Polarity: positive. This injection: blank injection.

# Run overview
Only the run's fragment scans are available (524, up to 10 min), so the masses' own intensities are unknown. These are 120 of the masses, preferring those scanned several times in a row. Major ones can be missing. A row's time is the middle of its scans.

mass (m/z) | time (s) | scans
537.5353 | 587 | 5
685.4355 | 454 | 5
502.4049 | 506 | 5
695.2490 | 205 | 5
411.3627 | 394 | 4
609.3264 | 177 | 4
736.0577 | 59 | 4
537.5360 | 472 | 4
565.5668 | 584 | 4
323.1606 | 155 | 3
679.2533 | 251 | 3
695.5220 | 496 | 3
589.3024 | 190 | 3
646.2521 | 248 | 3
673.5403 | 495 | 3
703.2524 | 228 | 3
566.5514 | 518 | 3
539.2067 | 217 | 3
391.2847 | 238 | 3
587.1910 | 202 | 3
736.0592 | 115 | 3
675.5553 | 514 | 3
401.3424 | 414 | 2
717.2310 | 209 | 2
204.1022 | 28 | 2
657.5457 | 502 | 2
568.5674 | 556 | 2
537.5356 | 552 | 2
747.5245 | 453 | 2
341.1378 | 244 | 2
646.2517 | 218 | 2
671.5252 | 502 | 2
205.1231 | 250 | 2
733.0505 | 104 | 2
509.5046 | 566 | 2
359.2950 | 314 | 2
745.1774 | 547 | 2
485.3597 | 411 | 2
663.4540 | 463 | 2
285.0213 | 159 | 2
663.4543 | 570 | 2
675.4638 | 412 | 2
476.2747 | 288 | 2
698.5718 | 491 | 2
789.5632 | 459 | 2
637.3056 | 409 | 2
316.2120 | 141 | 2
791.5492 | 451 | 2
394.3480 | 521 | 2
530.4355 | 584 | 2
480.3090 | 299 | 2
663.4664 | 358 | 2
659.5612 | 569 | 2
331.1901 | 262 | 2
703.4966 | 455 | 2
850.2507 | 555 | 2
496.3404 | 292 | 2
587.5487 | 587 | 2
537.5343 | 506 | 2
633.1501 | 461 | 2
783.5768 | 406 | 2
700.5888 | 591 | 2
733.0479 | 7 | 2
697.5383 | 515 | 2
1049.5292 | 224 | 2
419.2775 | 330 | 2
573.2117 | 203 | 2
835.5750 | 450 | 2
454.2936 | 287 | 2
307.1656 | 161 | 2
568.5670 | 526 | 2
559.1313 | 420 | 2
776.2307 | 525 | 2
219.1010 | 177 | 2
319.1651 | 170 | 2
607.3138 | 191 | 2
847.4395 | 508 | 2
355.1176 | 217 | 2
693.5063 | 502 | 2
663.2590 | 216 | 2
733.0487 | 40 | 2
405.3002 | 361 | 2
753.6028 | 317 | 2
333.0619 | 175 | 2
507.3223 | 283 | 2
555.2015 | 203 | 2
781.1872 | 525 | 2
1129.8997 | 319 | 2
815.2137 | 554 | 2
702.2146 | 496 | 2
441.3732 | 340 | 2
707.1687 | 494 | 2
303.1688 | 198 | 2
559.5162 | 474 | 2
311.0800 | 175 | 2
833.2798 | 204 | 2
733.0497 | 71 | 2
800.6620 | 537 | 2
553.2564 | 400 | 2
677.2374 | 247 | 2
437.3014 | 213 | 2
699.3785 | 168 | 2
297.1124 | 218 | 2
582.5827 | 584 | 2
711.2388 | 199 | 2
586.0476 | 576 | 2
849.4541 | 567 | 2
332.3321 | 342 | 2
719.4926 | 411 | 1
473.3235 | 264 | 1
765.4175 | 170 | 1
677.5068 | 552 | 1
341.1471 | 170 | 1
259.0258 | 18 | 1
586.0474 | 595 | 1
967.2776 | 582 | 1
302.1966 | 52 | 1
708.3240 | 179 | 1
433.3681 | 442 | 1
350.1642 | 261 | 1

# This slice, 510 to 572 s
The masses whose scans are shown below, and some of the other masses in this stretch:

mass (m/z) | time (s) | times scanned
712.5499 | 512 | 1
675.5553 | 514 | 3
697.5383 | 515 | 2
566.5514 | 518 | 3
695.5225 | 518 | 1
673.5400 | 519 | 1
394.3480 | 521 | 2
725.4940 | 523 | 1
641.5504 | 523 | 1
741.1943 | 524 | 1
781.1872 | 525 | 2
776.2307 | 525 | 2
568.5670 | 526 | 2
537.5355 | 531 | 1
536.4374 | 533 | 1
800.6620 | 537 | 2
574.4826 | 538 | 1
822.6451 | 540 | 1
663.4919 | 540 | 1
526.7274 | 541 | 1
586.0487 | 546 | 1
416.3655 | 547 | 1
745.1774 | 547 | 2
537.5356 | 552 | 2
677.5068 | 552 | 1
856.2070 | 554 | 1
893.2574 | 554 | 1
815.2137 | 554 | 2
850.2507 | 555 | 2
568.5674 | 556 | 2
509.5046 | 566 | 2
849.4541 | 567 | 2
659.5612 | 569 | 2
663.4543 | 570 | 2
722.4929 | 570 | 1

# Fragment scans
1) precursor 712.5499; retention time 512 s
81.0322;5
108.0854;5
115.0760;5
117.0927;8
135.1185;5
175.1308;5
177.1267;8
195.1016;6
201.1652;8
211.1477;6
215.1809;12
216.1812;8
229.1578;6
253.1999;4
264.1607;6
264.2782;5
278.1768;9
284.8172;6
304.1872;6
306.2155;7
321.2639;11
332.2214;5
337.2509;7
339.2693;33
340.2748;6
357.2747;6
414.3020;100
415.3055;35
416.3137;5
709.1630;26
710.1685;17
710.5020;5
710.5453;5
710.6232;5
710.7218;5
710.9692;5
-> Ion C44H74NO6+, likely [M+H]+ of C44H73NO6; structure open. A better scan would help confirm this.
Peaks: m/z 414.3020 C26H40NO3+ | m/z 339.2693 C24H35O+ | m/z 321.2639 C17H37O5+ | m/z 264.1607 C15H22NO3+ | m/z 211.1477 C16H19+ | m/z 195.1016 C11H15O3+ | m/z 115.0760 C6H11O2+
Candidates for C44H73NO6 [M+H]+, with the chance of each: CCCCCC=CCC=CCCCCCCCC(=O)OC1CCC2(C)C(CCC3C2CC(O)C2(C)C(C(C)CCC(=O)NCC(=O)O)CCC32)C1: 0.28 | something else: 0.72

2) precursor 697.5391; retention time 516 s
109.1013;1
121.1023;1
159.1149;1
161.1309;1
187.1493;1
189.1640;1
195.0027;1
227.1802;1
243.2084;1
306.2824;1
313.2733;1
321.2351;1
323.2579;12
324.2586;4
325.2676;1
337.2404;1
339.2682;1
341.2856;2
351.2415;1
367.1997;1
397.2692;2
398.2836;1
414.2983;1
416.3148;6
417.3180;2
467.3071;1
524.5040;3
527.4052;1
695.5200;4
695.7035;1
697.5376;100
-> Best ion formula, uncertain: C44H73O6+. A better scan would help confirm this.
Peaks: m/z 697.5376 C44H73O6+ precursor | m/z 398.2836 C26H38O3+• | m/z 341.2856 C24H37O+ | m/z 339.2682 C24H35O+ | m/z 323.2579 C20H35O3+ | m/z 313.2733 C19H37O3+ | m/z 227.1802 C17H23+ | m/z 189.1640 C14H21+ | m/z 187.1493 C14H19+ | m/z 121.1023 C9H13+ | m/z 109.1013 C8H13+

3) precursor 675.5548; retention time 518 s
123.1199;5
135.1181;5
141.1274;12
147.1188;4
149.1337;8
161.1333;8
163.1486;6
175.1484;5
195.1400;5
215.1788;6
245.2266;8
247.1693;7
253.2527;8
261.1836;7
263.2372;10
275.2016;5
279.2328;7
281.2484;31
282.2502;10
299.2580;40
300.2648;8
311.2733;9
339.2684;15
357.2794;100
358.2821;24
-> Best ion formula, uncertain: C42H75O6+. Class: Steroids and steroid derivatives. A better scan would help confirm this.
Peaks: m/z 357.2794 C24H37O2+ | m/z 339.2684 C24H35O+ | m/z 311.2733 C23H35+ | m/z 299.2580 C18H35O3+ | m/z 281.2484 C18H33O2+ | m/z 279.2328 C18H31O2+ | m/z 275.2016 C18H27O2+ | m/z 263.2372 C18H31O+ | m/z 253.2527 C17H33O+ | m/z 247.1693 C16H23O2+ | m/z 245.2266 C18H29+ | m/z 175.1484 C13H19+ | m/z 163.1486 C12H19+ | m/z 161.1333 C12H17+ | m/z 149.1337 C11H17+ | m/z 141.1274 C9H17O+ | m/z 135.1181 C10H15+

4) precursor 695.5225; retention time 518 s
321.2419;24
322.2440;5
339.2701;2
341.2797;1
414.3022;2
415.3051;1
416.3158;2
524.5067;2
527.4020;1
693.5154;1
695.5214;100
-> Likely CCCCCCCCC=CCCCCCCCC(=O)OC1CCC2(C)C(C1)CC(O)C1C2CC(O)C2(C)C(C(C)CCC(=O)O)CCC12 or a close isomer (C42H72O6, [M+Na]+). Class: Steroids and steroid derivatives. Another ion of the same compound would help confirm this.
Peaks: m/z 695.5214 C42H72NaO6+ precursor | m/z 339.2701 C24H35O+ | m/z 321.2419 C20H33O3+

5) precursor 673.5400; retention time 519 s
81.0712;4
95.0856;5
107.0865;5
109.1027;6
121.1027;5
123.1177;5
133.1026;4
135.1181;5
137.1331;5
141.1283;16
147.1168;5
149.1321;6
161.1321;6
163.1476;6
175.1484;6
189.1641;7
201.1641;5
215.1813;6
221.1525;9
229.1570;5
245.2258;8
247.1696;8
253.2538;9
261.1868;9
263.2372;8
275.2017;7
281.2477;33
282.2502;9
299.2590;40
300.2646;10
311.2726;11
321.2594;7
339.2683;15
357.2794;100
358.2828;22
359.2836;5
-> Appears at about the same time as scan 4, and the two masses fit one molecule, C42H72O6, as [M+Na]+ there and [M+H]+ here. Likely CCCCCCCCC=CCCCCCCCC(=O)OC1CCC2(C)C(C1)CC(O)C1C2CC(O)C2(C)C(C(C)CCC(=O)O)CCC12 or a close isomer (C42H72O6, [M+H]+).
Peaks: m/z 357.2794 C24H37O2+ | m/z 339.2683 C24H35O+ | m/z 321.2594 C24H33+ | m/z 299.2590 C18H35O3+ | m/z 281.2477 C18H33O2+ | m/z 275.2017 C18H27O2+ | m/z 263.2372 C18H31O+ | m/z 253.2538 C17H33O+ | m/z 247.1696 C16H23O2+ | m/z 201.1641 C15H21+ | m/z 189.1641 C14H21+ | m/z 175.1484 C13H19+ | m/z 163.1476 C12H19+ | m/z 161.1321 C12H17+ | m/z 149.1321 C11H17+ | m/z 147.1168 C11H15+ | m/z 141.1283 C9H17O+ | m/z 137.1331 C10H17+ | m/z 123.1177 C9H15+ | m/z 107.0865 C8H11+ | m/z 95.0856 C7H11+

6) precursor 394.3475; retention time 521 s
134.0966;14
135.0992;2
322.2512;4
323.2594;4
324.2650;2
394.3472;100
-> Likely DODPA, CC(C)(C)CC(C)(C)c1ccc(Nc2ccc(C(C)(C)CC(C)(C)C)cc2)cc1 (C28H43N, [M+H]+). A better scan would help confirm this.
Peaks: m/z 394.3472 C28H44N+ precursor | m/z 134.0966 C9H12N+
Candidates for C28H43N [M+H]+, with the chance of each: DODPA, CC(C)(C)CC(C)(C)c1ccc(Nc2ccc(C(C)(C)CC(C)(C)C)cc2)cc1: 0.72 | CCC(C)CC(C)(C)c1ccc(Nc2ccc(C(C)(C)CC(C)(C)C)cc2)cc1: 0.07 | something else: 0.21

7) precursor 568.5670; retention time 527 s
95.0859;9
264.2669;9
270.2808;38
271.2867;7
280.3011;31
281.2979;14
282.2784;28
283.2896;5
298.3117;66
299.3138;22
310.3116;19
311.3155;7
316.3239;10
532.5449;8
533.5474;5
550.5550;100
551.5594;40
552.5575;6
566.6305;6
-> Tentatively the lipid Cer 36:0;O2 (C36H73NO3, [M+H]+).
Peaks: m/z 550.5550 C36H72NO2+ (H2O lost) | m/z 532.5449 C36H70NO+ (2 H2O lost) | m/z 310.3116 C20H40NO+ | m/z 298.3117 C19H40NO+ | m/z 280.3011 C19H38N+ | m/z 95.0859 C7H11+

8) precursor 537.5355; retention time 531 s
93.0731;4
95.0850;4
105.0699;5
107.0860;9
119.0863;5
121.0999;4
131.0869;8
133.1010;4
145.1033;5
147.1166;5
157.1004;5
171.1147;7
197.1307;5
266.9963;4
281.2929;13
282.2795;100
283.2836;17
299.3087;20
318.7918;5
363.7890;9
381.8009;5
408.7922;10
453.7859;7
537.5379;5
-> Ion C34H69N2O2+, likely [M+H]+ of C34H68N2O2; structure open.
Peaks: m/z 537.5379 C34H69N2O2+ precursor | m/z 282.2795 C18H36NO+ | m/z 147.1166 C11H15+ | m/z 133.1010 C10H13+ | m/z 119.0863 C9H11+ | m/z 107.0860 C8H11+ | m/z 105.0699 C8H9+ | m/z 95.0850 C7H11+
Candidates for C34H68N2O2 [M+H]+, with the chance of each: N-[2-(hexadecanoylamino)ethyl]hexadecanamide, CCCCCCCCCCCCCCCC(=O)NCCNC(=O)CCCCCCCCCCCCCCC: 0.34 | 2-hexyl-N-[2-(2-hexyldecanoylamino)ethyl]decanamide, CCCCCCCCC(CCCCCC)C(=O)NCCNC(=O)C(CCCCCC)CCCCCCCC: 0.05 | something else: 0.61

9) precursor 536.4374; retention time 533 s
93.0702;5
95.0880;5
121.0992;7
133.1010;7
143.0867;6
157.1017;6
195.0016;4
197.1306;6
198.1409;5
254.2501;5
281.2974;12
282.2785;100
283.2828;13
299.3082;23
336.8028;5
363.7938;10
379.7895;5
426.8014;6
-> By mass alone: 157.1017 C12H13+, 133.1010 C10H13+, 93.0702 C7H9+. No formula scored well. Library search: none.

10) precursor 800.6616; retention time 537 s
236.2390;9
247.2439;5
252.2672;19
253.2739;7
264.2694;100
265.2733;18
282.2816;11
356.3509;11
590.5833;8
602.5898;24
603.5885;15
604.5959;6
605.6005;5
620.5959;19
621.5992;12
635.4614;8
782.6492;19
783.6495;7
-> Ion C46H90NO9+, likely [M+H]+ of C46H89NO9; structure open. Class: Fatty Acyls.
Peaks: m/z 782.6492 C46H88NO8+ (H2O lost) | m/z 621.5992 C44H77O+ | m/z 603.5885 C44H75+ | m/z 602.5898 C40H76NO2+ | m/z 264.2694 C18H34N+

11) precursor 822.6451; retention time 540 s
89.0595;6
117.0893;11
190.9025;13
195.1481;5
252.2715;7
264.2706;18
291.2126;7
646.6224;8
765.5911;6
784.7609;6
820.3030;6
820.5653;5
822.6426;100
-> Elutes with scan 10, and together they fit one molecule, C46H89NO9, as [M+H]+ there and [M+Na]+ here. The ion is then C46H89NNaO9+.

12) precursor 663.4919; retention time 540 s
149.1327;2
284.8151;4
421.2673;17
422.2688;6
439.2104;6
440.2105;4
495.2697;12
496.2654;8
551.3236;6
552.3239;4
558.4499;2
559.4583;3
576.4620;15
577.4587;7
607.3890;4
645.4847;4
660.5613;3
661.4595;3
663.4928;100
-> Tentatively Topostin D (D640), CCCCCCCCCCCCCC(CC(=O)NCC(=O)NC(CO)C(=O)O)OC(=O)CCCCCCCCCCCC(C)C or a related isomer (C36H68N2O7, [M+Na]+).

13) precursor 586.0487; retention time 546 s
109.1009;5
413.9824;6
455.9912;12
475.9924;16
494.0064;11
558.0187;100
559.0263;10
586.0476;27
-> Neutral losses: C2H4 to 558.0187. By mass alone: 109.1009 C8H13+. No formula scored well. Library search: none.

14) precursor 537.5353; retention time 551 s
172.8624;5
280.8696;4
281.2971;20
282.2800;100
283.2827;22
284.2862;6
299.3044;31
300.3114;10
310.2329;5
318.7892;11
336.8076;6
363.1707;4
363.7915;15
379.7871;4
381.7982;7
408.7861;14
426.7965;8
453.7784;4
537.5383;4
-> Tentatively N-[2-(hexadecanoylamino)ethyl]hexadecanamide, CCCCCCCCCCCCCCCC(=O)NCCNC(=O)CCCCCCCCCCCCCCC or a related isomer (C34H68N2O2, [M+H]+).

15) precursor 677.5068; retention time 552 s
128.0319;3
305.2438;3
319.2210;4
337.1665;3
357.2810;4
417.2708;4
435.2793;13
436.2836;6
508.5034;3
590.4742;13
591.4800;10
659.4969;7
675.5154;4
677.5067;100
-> Ion formula C37H70N2NaO7+; adduct and structure open. A better scan would help confirm this.

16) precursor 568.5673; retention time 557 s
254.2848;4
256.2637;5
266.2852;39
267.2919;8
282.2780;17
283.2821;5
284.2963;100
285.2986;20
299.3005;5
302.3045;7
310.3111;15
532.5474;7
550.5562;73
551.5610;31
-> [M+H]+ of C36H73NO3. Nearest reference: Cer 36:0;O2; the fit is partial. Sum composition; the individual chains are not resolved.
Peaks: m/z 550.5562 C36H72NO2+ (H2O lost) | m/z 532.5474 C36H70NO+ (2 H2O lost) | m/z 284.2963 C18H38NO+ | m/z 266.2852 C18H36N+ | m/z 256.2637 C16H34NO+ | m/z 254.2848 C17H36N+

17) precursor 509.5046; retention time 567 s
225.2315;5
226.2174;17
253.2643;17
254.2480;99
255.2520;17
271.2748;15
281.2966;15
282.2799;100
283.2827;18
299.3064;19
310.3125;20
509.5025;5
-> Tentatively N-[2-(tetradecanoylamino)ethyl]hexadecanamide, CCCCCCCCCCCCCCCC(=O)NCCNC(=O)CCCCCCCCCCCCC or a related isomer (C32H64N2O2, [M+H]+).
Peaks: m/z 509.5025 C32H65N2O2+ precursor | m/z 299.3064 C18H39N2O+ | m/z 282.2799 C18H36NO+ | m/z 281.2966 C18H37N2+ | m/z 271.2748 C16H35N2O+ | m/z 254.2480 C16H32NO+ | m/z 253.2643 C16H33N2+ | m/z 226.2174 C14H28NO+

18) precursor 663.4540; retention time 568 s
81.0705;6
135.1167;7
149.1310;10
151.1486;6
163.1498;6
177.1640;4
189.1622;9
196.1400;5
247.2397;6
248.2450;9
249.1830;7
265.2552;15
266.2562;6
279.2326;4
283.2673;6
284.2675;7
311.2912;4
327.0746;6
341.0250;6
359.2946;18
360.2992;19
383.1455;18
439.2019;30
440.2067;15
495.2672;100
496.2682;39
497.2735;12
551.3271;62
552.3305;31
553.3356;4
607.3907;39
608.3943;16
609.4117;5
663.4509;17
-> Likely Tris(2,4-di-tert-butylphenyl)phosphate, CC(C)(C)c1ccc(OP(=O)(Oc2ccc(C(C)(C)C)cc2C(C)(C)C)Oc2ccc(C(C)(C)C)cc2C(C)(C)C)c(C(C)(C)C)c1 (C42H63O4P, [M+H]+).

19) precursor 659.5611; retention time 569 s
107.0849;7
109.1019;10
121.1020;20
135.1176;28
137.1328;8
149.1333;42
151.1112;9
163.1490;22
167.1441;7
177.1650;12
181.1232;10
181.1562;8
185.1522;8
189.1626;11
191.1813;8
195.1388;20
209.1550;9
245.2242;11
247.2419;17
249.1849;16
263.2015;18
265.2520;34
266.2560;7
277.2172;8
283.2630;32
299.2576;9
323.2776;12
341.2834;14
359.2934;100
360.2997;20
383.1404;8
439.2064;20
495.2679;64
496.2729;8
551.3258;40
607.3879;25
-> Ion C42H75O5+, likely [M+H]+ of C42H74O5; structure open.

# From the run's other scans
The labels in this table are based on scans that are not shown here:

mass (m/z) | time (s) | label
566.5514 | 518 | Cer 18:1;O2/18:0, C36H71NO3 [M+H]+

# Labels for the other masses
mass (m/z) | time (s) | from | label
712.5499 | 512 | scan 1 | probably C44H73NO6 [M+H]+
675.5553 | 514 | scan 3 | tentatively C42H75O6+
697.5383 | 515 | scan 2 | tentatively C44H73O6+
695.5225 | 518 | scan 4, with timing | probably [M+Na]+ of the molecule that gives 673.5400 (C42H72O6)
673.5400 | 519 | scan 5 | likely CCCCCCCCC=CCCCCCCCC(=O)OC1CCC2(C)C(C1)CC(O)C1C2CC(O)C2(C)C(C(C)CCC(=O)O)CCC12 or an isomer, C42H72O6 [M+H]+
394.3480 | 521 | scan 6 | likely DODPA, C28H43N [M+H]+, usually a lab contaminant
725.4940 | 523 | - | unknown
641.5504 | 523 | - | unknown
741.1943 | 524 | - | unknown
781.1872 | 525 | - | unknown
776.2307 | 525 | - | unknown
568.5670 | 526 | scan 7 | tentatively Cer 36:0;O2, C36H73NO3 [M+H]+
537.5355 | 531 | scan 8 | probably C34H68N2O2 [M+H]+
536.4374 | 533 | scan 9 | unknown
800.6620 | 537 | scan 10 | probably C46H89NO9 [M+H]+
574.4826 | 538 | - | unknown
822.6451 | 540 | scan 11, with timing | probably [M+Na]+ of the molecule that gives 800.6620 (C46H89NO9)
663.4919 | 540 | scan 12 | tentatively Topostin D (D640) or an isomer, C36H68N2O7 [M+Na]+
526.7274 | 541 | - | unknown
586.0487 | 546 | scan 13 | unknown
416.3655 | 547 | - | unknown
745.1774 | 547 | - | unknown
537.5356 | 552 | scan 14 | tentatively N-[2-(hexadecanoylamino)ethyl]hexadecanamide or an isomer, C34H68N2O2 [M+H]+, usually a lab contaminant
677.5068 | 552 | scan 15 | probably C37H70N2NaO7+
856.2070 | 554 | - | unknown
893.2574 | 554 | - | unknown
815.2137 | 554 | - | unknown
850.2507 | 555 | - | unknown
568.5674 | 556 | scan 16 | tentatively Cer 36:0;O2 or an isomer, C36H73NO3 [M+H]+
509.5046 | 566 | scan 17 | tentatively N-[2-(tetradecanoylamino)ethyl]hexadecanamide or an isomer, C32H64N2O2 [M+H]+, usually a lab contaminant
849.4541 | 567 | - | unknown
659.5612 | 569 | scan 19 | probably C42H74O5 [M+H]+
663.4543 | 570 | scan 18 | likely Tris(2,4-di-tert-butylphenyl)phosphate, C42H63O4P [M+H]+, usually a lab contaminant
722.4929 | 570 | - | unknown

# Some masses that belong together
- At 519 s, 2 masses probably come from one molecule, likely CCCCCCCCC=CCCCCCCCC(=O)OC1CCC2(C)C(C1)CC(O)C1C2CC(O)C2(C)C(C(C)CCC(=O)O)CCC12 or an isomer (C42H72O6): 673.5400 [M+H]+ and 695.5225 [M+Na]+.
- At 537 s, 2 masses probably come from one molecule, C46H89NO9: 800.6620 [M+H]+ and 822.6451 [M+Na]+.